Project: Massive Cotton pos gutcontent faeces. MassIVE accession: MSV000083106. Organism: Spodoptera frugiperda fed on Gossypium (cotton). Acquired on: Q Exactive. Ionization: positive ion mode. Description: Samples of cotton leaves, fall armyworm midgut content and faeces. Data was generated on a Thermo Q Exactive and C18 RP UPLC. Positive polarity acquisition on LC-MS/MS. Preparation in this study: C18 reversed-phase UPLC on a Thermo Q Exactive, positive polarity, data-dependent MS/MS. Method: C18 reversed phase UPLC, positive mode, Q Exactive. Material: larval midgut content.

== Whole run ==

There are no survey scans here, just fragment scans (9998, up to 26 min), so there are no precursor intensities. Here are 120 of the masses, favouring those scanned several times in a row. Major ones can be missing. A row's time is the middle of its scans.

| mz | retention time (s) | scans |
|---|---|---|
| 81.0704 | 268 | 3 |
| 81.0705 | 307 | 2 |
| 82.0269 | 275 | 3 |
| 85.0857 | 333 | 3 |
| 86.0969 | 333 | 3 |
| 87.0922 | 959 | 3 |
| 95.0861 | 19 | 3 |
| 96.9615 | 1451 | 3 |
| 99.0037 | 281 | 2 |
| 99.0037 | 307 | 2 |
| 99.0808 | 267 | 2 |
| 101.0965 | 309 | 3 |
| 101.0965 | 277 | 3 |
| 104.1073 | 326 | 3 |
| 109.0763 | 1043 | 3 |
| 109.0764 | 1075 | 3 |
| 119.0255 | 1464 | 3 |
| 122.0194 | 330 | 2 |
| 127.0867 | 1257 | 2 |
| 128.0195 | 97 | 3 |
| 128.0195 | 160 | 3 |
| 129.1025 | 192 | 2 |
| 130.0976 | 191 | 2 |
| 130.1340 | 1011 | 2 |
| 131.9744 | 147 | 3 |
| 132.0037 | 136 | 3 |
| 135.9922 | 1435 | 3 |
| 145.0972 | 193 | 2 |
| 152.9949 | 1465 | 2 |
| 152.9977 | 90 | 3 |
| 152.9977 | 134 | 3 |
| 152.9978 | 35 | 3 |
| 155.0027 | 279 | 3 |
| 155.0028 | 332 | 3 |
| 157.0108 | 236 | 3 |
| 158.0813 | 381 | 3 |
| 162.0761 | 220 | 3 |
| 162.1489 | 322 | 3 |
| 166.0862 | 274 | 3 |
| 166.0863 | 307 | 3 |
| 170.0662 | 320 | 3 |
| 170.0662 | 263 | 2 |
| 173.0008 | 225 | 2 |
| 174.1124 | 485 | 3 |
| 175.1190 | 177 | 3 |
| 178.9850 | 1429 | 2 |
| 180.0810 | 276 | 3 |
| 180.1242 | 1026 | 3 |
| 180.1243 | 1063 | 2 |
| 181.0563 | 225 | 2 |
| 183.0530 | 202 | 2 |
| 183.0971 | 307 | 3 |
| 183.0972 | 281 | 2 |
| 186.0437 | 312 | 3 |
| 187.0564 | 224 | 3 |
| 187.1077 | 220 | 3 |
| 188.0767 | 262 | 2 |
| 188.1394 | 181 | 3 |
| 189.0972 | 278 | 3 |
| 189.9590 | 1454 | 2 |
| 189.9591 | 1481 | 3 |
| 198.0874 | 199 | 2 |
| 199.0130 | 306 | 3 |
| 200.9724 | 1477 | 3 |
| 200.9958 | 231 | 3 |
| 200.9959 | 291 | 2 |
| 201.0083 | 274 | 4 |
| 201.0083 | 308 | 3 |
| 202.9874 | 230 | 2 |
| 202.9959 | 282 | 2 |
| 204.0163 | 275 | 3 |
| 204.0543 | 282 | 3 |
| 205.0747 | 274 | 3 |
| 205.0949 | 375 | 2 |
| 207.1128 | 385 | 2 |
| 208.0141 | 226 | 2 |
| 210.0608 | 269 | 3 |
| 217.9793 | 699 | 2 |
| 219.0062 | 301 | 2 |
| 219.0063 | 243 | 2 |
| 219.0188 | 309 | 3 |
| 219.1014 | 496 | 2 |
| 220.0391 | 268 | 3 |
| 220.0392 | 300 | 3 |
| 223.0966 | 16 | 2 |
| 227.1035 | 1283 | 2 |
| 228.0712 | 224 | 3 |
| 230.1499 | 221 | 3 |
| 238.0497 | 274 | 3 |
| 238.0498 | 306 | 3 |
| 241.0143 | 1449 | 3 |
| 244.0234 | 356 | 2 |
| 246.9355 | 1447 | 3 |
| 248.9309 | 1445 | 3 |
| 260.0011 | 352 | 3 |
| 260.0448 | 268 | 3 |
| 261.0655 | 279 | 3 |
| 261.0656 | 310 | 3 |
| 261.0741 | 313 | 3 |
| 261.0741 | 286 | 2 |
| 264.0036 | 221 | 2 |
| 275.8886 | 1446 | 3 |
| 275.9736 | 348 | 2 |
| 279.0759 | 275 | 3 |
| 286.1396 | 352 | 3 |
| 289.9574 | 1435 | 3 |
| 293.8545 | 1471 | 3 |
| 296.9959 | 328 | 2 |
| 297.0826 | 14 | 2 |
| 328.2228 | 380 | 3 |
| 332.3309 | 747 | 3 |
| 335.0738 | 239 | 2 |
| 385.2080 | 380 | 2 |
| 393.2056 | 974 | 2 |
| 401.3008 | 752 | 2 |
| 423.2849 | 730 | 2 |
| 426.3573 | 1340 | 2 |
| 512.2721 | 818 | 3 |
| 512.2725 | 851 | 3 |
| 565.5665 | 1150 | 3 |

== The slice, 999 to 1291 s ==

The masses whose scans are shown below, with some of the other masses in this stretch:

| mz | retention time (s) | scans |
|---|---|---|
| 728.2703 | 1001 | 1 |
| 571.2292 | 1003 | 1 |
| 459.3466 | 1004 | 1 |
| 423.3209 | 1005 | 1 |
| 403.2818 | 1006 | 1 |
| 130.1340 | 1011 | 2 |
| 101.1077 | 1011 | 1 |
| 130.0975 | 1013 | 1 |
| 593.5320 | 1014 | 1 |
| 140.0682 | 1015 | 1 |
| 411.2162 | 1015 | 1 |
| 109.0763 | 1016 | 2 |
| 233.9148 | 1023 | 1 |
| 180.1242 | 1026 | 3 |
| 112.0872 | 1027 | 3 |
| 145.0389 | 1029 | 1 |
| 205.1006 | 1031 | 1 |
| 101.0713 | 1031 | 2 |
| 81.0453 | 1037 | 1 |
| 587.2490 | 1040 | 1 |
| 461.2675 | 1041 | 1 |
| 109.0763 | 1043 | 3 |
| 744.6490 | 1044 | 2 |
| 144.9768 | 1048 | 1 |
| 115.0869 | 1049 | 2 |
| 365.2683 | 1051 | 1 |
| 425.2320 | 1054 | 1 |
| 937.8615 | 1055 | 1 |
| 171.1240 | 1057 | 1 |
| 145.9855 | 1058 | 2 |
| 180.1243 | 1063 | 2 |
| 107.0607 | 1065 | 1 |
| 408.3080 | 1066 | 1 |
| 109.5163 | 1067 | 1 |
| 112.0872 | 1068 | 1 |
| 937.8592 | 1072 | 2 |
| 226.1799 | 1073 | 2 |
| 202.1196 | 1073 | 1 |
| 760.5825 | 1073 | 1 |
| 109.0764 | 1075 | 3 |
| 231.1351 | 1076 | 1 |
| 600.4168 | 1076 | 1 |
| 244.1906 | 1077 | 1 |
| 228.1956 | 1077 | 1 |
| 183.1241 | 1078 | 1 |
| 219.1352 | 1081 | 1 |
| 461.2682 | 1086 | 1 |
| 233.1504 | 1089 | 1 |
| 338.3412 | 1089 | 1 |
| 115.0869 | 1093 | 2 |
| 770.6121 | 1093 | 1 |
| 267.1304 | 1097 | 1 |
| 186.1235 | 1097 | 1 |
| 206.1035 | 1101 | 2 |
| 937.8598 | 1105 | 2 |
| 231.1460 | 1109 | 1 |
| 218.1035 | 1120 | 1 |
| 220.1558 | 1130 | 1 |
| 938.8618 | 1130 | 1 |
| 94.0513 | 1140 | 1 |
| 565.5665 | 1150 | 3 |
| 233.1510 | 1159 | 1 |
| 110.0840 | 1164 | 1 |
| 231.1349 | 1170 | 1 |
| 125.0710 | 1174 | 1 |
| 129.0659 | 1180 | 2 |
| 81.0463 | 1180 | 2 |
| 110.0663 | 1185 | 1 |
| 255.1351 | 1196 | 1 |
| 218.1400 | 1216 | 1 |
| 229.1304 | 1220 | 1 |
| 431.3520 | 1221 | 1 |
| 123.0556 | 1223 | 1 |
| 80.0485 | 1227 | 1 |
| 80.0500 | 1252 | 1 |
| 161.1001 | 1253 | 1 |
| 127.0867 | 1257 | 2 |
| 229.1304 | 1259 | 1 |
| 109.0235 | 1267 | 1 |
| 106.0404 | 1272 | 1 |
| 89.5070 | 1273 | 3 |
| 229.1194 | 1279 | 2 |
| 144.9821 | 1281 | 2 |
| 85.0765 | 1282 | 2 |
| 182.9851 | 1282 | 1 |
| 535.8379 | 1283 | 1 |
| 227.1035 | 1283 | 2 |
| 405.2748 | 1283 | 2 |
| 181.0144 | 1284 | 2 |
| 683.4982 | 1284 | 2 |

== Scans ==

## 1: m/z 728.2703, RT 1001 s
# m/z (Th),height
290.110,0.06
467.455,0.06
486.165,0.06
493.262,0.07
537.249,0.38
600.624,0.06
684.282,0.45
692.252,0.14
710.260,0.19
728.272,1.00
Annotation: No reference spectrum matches. Tentative formulas, best first: C40H42NO12+ 0.79. If right, neutral C40H41NO12, [M+H]+. If C40H42NO12+: fragment formulas: 710.260 C40H40NO11+, 692.252 C40H38NO10+, 684.282 C39H42NO10+, 537.249 C31H37O8+, 493.262 C30H37O6+. Neutral losses: H2O to 710.260, 2 H2O to 692.252, CO2 to 684.282.

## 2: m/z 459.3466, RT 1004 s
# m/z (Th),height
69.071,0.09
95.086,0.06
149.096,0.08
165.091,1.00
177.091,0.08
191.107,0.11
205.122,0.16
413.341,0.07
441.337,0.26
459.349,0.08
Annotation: Ion formula C29H47O4+; adduct and structure open.
Peak formulas, by exact mass: 69.071 C5H9+; 95.086 C7H11+; 149.096 C10H13O+; 165.091 C10H13O2+; 177.091 C11H13O2+; 191.107 C12H15O2+; 205.122 C13H17O2+; 441.337 C29H45O3+ (H2O lost); 459.349 precursor

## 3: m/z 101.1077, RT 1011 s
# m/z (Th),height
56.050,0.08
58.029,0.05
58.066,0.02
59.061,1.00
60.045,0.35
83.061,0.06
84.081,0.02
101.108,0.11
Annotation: Ion C5H13N2+, likely [M+H]+ of C5H12N2; structure open.
Peak formulas, by exact mass: 56.050 C3H6N+ (C2H7N lost); 59.061 C2H7N2+ (C3H6 lost); 101.108 precursor

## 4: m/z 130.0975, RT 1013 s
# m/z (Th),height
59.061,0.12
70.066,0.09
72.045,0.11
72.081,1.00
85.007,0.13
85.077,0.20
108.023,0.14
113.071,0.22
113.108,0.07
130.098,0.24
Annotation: Ion formula C5H12N3O+; adduct and structure open.
Peak formulas, by exact mass: 59.061 C2H7N2+ (C3H5NO lost); 70.066 C4H8N+ (CH4N2O lost); 72.045 C3H6NO+ (C2H6N2 lost); 72.081 C4H10N+ (CH2N2O lost); 85.077 C4H9N2+ (CH3NO lost); 113.071 C5H9N2O+ (NH3 lost); 130.098 precursor

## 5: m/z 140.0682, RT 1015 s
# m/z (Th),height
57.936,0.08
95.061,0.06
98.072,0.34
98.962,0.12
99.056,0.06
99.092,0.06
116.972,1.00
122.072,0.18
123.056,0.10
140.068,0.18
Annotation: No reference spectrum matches. No formula scored well. Low-mass fragments fit 99.056 C4H7N2O+, 98.072 C4H8N3+, 95.061 C5H7N2+.

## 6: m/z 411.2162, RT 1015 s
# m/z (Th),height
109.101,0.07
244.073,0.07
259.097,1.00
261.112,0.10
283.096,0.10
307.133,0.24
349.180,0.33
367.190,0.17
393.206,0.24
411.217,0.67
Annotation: Best ion formula, uncertain: C25H31O5+.
Peak formulas, by exact mass: 109.101 C8H13+; 259.097 C15H15O4+; 307.133 C20H19O3+; 349.180 C23H25O3+ (C2H6O2 lost); 367.190 C23H27O4+ (C2H4O lost); 393.206 C25H29O4+ (H2O lost); 411.217 precursor

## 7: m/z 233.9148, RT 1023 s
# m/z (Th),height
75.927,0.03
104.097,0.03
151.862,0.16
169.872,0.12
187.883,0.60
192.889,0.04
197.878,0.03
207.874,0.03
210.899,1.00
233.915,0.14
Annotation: Reads as inorganic or metal-containing ion.

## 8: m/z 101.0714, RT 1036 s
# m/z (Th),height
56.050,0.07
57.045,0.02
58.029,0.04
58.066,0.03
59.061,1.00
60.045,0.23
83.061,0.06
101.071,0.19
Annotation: Ion C4H9N2O+, likely [M+H]+ of C4H8N2O; structure open.
Peak formulas, by exact mass: 56.050 C3H6N+ (CH3NO lost); 58.029 C2H4NO+ (C2H5N lost); 59.061 C2H7N2+ (C2H2O lost); 60.045 C2H6NO+ (C2H3N lost); 83.061 C4H7N2+ (H2O lost); 101.071 precursor

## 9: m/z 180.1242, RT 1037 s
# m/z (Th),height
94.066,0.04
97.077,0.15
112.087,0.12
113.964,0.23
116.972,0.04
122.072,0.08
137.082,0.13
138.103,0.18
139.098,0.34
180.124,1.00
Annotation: Ion formula C8H14N5+; adduct and structure open.
Peak formulas, by exact mass: 94.066 C6H8N+ (C2H6N4 lost); 97.077 C5H9N2+ (C3H5N3 lost); 112.087 C5H10N3+ (C3H4N2 lost); 122.072 C6H8N3+ (C2H6N2 lost); 137.082 C6H9N4+ (C2H5N lost); 138.103 C7H12N3+ (CH2N2 lost); 139.098 C6H11N4+ (C2H3N lost); 180.124 precursor

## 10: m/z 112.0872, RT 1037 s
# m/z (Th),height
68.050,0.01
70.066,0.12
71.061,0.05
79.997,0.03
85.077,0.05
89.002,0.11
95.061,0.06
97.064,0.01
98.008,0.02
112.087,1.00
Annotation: Ion formula C5H10N3+; adduct and structure open.
Peak formulas, by exact mass: 68.050 C4H6N+ (CH4N2 lost); 70.066 C4H8N+ (CH2N2 lost); 71.061 C3H7N2+ (C2H3N lost); 85.077 C4H9N2+ (HCN lost); 95.061 C5H7N2+ (NH3 lost); 112.087 precursor

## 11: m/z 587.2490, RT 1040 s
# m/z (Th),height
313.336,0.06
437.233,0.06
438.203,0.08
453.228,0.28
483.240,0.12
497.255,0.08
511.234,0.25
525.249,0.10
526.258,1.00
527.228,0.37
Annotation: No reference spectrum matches. No formula scored well. Neutral losses: C2H4O2 to 527.228.

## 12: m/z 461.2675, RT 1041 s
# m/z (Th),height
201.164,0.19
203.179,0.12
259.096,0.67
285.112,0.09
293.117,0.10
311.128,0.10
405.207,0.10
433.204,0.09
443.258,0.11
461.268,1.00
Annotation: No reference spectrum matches. Tentative formulas, best first: C22H41N2O6S+ 0.34. Neutral losses: H2O to 443.258, C4H8 to 405.207.

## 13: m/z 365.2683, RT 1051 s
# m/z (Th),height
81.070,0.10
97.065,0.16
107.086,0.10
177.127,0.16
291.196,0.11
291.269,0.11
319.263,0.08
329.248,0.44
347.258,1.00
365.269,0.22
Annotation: Ion formula C22H37O4+; adduct and structure open.
Peak formulas, by exact mass: 81.070 C6H9+; 97.065 C6H9O+; 107.086 C8H11+; 177.127 C12H17O+; 291.196 C18H27O3+ (C4H10O lost); 291.269 C20H35O+ (C2H2O3 lost); 319.263 C21H35O2+ (CH2O2 lost); 329.248 C22H33O2+ (2 H2O lost); 347.258 C22H35O3+ (H2O lost); 365.269 precursor

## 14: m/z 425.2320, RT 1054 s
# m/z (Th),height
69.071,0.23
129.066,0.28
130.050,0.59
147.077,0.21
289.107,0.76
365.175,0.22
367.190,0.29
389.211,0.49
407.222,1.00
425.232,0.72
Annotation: Ion formula C26H33O5+; adduct and structure open.
Peak formulas, by exact mass: 69.071 C5H9+; 289.107 C16H17O5+; 365.175 C23H25O4+ (C3H8O lost); 367.190 C23H27O4+ (C3H6O lost); 389.211 C26H29O3+ (2 H2O lost); 407.222 C26H31O4+ (H2O lost); 425.232 precursor

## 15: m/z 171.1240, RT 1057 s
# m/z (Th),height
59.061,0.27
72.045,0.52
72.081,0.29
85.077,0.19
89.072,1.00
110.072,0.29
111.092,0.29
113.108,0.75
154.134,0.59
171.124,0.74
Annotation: Ion formula C7H15N4O+; adduct and structure open.
Peak formulas, by exact mass: 59.061 C2H7N2+; 72.045 C3H6NO+ (C4H9N3 lost); 72.081 C4H10N+ (C3H5N3O lost); 85.077 C4H9N2+ (C3H6N2O lost); 89.072 C3H9N2O+ (C4H6N2 lost); 110.072 C5H8N3+ (C2H7NO lost); 111.092 C6H11N2+ (CH4N2O lost); 113.108 C6H13N2+ (CH2N2O lost); 171.124 precursor

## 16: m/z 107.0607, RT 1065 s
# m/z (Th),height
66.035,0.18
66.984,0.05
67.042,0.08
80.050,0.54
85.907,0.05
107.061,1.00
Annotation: Ion formula C6H7N2+; adduct and structure open.
Peak formulas, by exact mass: 66.035 C4H4N+ (C2H3N lost); 80.050 C5H6N+ (HCN lost); 107.061 precursor

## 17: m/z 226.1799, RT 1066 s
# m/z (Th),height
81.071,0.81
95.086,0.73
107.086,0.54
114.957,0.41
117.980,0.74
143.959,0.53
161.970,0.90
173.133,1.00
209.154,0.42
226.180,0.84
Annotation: Ion C13H24NO2+, likely [M+H]+ of C13H23NO2; structure open.
Peak formulas, by exact mass: 81.071 C6H9+; 95.086 C7H11+; 107.086 C8H11+; 173.133 C13H17+ (2 H2O + NH3 lost); 209.154 C13H21O2+ (NH3 lost); 226.180 precursor

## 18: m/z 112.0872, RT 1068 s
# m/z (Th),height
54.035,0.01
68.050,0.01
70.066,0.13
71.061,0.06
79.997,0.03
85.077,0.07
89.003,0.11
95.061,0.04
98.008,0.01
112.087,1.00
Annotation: Ion formula C5H10N3+; adduct and structure open. Likely class: Azoles.
Peak formulas, by exact mass: 54.035 C3H4N+ (C2H6N2 lost); 68.050 C4H6N+ (CH4N2 lost); 70.066 C4H8N+ (CH2N2 lost); 71.061 C3H7N2+ (C2H3N lost); 85.077 C4H9N2+ (HCN lost); 95.061 C5H7N2+ (NH3 lost); 112.087 precursor

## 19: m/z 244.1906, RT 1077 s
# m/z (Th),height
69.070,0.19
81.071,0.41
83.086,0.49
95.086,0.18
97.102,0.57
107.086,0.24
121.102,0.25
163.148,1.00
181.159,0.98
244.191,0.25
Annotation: Ion formula C13H26NO3+; adduct and structure open.
Peak formulas, by exact mass: 69.070 C5H9+; 81.071 C6H9+; 83.086 C6H11+; 95.086 C7H11+; 97.102 C7H13+; 107.086 C8H11+; 121.102 C9H13+; 163.148 C12H19+; 181.159 C12H21O+ (CH5NO2 lost); 244.191 precursor

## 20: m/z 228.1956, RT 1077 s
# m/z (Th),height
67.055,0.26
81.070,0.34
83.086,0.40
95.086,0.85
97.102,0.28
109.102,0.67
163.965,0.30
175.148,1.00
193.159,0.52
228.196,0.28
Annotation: Ion formula C13H26NO2+; adduct and structure open.
Peak formulas, by exact mass: 67.055 C5H7+; 81.070 C6H9+; 83.086 C6H11+; 95.086 C7H11+; 97.102 C7H13+; 109.102 C8H13+; 175.148 C13H19+ (2 H2O + NH3 lost); 193.159 C13H21O+ (H2O + NH3 lost); 228.196 precursor

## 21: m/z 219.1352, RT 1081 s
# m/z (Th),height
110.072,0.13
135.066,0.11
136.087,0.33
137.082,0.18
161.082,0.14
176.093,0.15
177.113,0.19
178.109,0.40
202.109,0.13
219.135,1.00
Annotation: Ion formula C10H15N6+; adduct and structure open.
Peak formulas, by exact mass: 110.072 C5H8N3+; 135.066 C6H7N4+ (C4H8N2 lost); 136.087 C7H10N3+ (C3H5N3 lost); 137.082 C6H9N4+ (C4H6N2 lost); 161.082 C8H9N4+ (C2H6N2 lost); 176.093 C8H10N5+ (C2H5N lost); 178.109 C8H12N5+ (C2H3N lost); 202.109 C10H12N5+ (NH3 lost); 219.135 precursor

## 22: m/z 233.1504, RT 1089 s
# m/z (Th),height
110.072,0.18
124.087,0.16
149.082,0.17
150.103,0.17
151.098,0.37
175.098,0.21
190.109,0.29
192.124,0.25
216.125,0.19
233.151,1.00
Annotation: Best ion formula, uncertain: C11H17N6+. Another ion of the same compound would help confirm this.
Peak formulas, by exact mass: 110.072 C5H8N3+; 124.087 C6H10N3+; 149.082 C7H9N4+ (C4H8N2 lost); 150.103 C8H12N3+ (C3H5N3 lost); 151.098 C7H11N4+ (C4H6N2 lost); 175.098 C9H11N4+ (C2H6N2 lost); 190.109 C9H12N5+ (C2H5N lost); 192.124 C9H14N5+ (C2H3N lost); 216.125 C11H14N5+ (NH3 lost); 233.151 precursor

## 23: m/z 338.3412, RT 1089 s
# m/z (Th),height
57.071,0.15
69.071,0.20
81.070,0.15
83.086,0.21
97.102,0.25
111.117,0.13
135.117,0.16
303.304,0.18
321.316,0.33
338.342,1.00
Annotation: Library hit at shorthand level: FA 22:1 amide | C22H43NO | [M+H]+. The chain is known only by its carbons and double bonds.
Peak formulas, by exact mass: 57.071 C4H9+; 69.071 C5H9+; 81.070 C6H9+; 83.086 C6H11+; 97.102 C7H13+; 111.117 C8H15+; 135.117 C10H15+; 321.316 C22H41O+ (NH3 lost); 338.342 precursor

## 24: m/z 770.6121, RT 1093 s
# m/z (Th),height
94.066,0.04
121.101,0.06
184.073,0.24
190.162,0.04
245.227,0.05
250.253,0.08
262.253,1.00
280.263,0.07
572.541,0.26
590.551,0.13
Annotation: Lipid HexCer 38:2;O3 (C44H83NO9, [M+H]+); chains and positions are not fixed.
Peak formulas, by exact mass: 94.066 C6H8N+; 121.101 C9H13+; 245.227 C18H29+; 250.253 C17H32N+; 262.253 C18H32N+; 280.263 C18H34NO+; 572.541 C38H70NO2+; 590.551 C38H72NO3+

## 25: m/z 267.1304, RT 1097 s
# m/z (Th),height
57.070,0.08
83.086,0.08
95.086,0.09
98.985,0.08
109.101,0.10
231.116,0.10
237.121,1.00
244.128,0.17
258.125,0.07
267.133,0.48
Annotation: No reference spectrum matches. No formula scored well. Neutral losses: CH2O to 237.121. Low-mass fragments fit 109.101 C8H13+, 95.086 C7H11+, 83.086 C6H11+, 57.070 C4H9+.

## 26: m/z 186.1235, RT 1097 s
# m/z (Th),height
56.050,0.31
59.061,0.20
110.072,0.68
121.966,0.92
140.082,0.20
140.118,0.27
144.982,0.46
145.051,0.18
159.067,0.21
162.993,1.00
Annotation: Best ion formula, uncertain: C8H16N3O2+.

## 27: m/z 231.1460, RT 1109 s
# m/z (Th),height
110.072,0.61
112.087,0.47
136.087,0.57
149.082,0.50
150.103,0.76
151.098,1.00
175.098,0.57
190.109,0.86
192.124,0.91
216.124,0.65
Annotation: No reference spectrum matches. No formula scored well. Low-mass fragments fit 112.087 C5H10N3+, 110.072 C5H8N3+.

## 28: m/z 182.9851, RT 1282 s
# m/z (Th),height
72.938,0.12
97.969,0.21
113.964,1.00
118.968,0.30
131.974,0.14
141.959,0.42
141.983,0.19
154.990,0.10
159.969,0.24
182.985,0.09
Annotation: Probably not a sample metabolite as such: iron adduct ion, FeC5H7N2O2+.

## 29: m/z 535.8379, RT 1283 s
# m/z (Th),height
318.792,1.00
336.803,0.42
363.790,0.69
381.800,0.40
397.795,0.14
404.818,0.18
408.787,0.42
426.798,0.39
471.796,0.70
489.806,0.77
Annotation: Reads as inorganic or metal-containing ion.

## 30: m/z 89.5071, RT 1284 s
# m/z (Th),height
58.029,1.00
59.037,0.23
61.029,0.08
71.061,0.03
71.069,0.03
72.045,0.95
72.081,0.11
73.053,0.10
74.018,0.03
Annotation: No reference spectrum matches. No formula scored well.

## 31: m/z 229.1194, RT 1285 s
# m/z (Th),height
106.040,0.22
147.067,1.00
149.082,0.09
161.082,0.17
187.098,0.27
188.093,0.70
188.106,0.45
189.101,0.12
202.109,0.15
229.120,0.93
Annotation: Best ion formula, uncertain: C11H13N6+.
Peak formulas, by exact mass: 106.040 C5H4N3+; 147.067 C7H7N4+ (C4H6N2 lost); 149.082 C7H9N4+ (C4H4N2 lost); 161.082 C8H9N4+ (C3H4N2 lost); 187.098 C10H11N4+ (CH2N2 lost); 188.093 C9H10N5+ (C2H3N lost); 188.106 C10H12N4+•; 189.101 C9H11N5+•; 202.109 C10H12N5+ (HCN lost); 229.120 precursor

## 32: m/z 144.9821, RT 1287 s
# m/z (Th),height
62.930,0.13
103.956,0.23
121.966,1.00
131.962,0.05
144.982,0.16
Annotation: Reads as inorganic or metal-containing ion.

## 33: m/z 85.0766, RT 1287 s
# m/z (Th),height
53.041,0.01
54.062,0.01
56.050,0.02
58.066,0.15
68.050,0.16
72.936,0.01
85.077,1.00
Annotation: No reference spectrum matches. No formula scored well. Neutral losses: NH3 to 68.050, HCN to 58.066. Low-mass fragments fit 68.050 C4H6N+, 58.066 C3H8N+, 56.050 C3H6N+.

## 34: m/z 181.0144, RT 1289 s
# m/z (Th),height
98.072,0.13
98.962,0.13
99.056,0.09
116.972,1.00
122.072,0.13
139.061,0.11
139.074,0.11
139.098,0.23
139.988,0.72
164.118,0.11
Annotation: Reads as inorganic or metal-containing ion. A better scan would help confirm this.

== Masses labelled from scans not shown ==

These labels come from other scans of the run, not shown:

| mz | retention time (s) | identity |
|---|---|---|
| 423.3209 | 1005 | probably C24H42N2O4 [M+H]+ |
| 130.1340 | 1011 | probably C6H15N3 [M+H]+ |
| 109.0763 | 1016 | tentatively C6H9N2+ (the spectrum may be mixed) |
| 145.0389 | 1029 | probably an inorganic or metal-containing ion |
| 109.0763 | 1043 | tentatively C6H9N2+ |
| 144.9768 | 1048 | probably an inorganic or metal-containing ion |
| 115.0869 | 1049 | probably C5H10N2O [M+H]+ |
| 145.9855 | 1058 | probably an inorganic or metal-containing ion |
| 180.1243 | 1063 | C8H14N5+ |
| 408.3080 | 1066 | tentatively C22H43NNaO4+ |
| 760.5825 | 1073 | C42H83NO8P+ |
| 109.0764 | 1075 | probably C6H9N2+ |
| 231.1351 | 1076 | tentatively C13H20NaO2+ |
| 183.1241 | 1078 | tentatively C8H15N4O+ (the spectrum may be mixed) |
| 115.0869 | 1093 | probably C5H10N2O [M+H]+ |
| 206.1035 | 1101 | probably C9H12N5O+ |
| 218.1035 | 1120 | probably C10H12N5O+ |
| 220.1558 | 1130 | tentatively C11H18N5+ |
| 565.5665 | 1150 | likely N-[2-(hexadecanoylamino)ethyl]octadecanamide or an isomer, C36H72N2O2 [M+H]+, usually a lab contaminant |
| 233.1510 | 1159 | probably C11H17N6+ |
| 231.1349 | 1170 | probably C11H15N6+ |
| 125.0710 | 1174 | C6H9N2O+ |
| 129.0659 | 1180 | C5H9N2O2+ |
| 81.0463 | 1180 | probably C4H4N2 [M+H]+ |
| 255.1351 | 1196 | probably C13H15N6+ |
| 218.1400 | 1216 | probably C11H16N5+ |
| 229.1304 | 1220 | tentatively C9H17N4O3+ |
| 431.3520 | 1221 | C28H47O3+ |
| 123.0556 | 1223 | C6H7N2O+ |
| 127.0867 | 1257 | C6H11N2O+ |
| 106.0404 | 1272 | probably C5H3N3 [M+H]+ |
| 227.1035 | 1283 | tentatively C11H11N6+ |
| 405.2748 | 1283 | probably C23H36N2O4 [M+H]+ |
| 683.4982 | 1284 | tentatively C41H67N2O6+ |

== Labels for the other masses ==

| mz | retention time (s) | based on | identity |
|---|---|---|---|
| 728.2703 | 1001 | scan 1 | unknown |
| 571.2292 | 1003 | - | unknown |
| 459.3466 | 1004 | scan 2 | C29H47O4+ |
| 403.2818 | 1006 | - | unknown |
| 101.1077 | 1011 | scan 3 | probably C5H12N2 [M+H]+ |
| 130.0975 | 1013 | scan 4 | C5H12N3O+ |
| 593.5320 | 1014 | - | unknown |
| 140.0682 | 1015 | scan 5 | unknown |
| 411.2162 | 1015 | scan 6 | tentatively C25H31O5+ |
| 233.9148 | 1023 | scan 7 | probably an inorganic or metal-containing ion |
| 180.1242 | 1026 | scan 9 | C8H14N5+ |
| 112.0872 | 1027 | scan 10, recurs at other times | C5H10N3+ (perhaps background, or a peak's tail) |
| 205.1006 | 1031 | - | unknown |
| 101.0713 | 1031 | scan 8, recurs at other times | probably C4H8N2O [M+H]+ (perhaps background, or a peak's tail) |
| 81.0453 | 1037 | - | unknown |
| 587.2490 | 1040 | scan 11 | unknown |
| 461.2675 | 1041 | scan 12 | unknown |
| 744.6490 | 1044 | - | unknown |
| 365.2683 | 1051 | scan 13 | C22H37O4+ |
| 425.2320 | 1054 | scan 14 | C26H33O5+ |
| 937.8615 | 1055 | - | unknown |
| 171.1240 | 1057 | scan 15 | C7H15N4O+ |
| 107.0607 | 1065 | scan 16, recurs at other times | C6H7N2+ (perhaps background, or a peak's tail) |
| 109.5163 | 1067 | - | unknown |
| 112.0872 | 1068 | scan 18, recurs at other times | C5H10N3+ (perhaps background, or a peak's tail) |
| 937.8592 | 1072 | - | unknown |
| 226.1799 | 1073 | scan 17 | probably C13H23NO2 [M+H]+ |
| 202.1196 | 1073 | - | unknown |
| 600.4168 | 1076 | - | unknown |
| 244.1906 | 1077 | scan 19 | C13H26NO3+ |
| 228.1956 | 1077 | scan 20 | C13H26NO2+ |
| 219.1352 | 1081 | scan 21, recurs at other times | C10H15N6+ (perhaps background, or a peak's tail) |
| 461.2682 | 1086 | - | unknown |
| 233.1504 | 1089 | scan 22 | tentatively C11H17N6+ |
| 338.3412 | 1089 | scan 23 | putatively FA 22:1 amide, C22H43NO [M+H]+, usually a lab contaminant |
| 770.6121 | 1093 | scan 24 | HexCer 38:2;O3, C44H83NO9 [M+H]+ |
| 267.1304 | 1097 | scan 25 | unknown |
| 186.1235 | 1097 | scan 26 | tentatively C8H16N3O2+ |
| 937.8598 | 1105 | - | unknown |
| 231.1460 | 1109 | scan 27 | unknown |
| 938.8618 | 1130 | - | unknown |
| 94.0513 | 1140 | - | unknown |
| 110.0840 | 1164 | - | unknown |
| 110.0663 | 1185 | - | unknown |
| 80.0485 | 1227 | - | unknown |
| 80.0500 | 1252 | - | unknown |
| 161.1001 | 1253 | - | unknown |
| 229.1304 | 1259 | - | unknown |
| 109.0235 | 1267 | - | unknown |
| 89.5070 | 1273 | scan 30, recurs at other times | unknown (perhaps background, or a peak's tail) |
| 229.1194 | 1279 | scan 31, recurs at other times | tentatively C11H13N6+ (perhaps background, or a peak's tail) |
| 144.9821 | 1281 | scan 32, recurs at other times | probably an inorganic or metal-containing ion (perhaps background, or a peak's tail) |
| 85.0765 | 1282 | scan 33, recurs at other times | unknown (perhaps background, or a peak's tail) |
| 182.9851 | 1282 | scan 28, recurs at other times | probably an iron adduct ion (perhaps background, or a peak's tail) |
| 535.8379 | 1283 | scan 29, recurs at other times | probably an inorganic or metal-containing ion (perhaps background, or a peak's tail) |
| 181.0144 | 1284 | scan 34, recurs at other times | probably an inorganic or metal-containing ion (perhaps background, or a peak's tail) |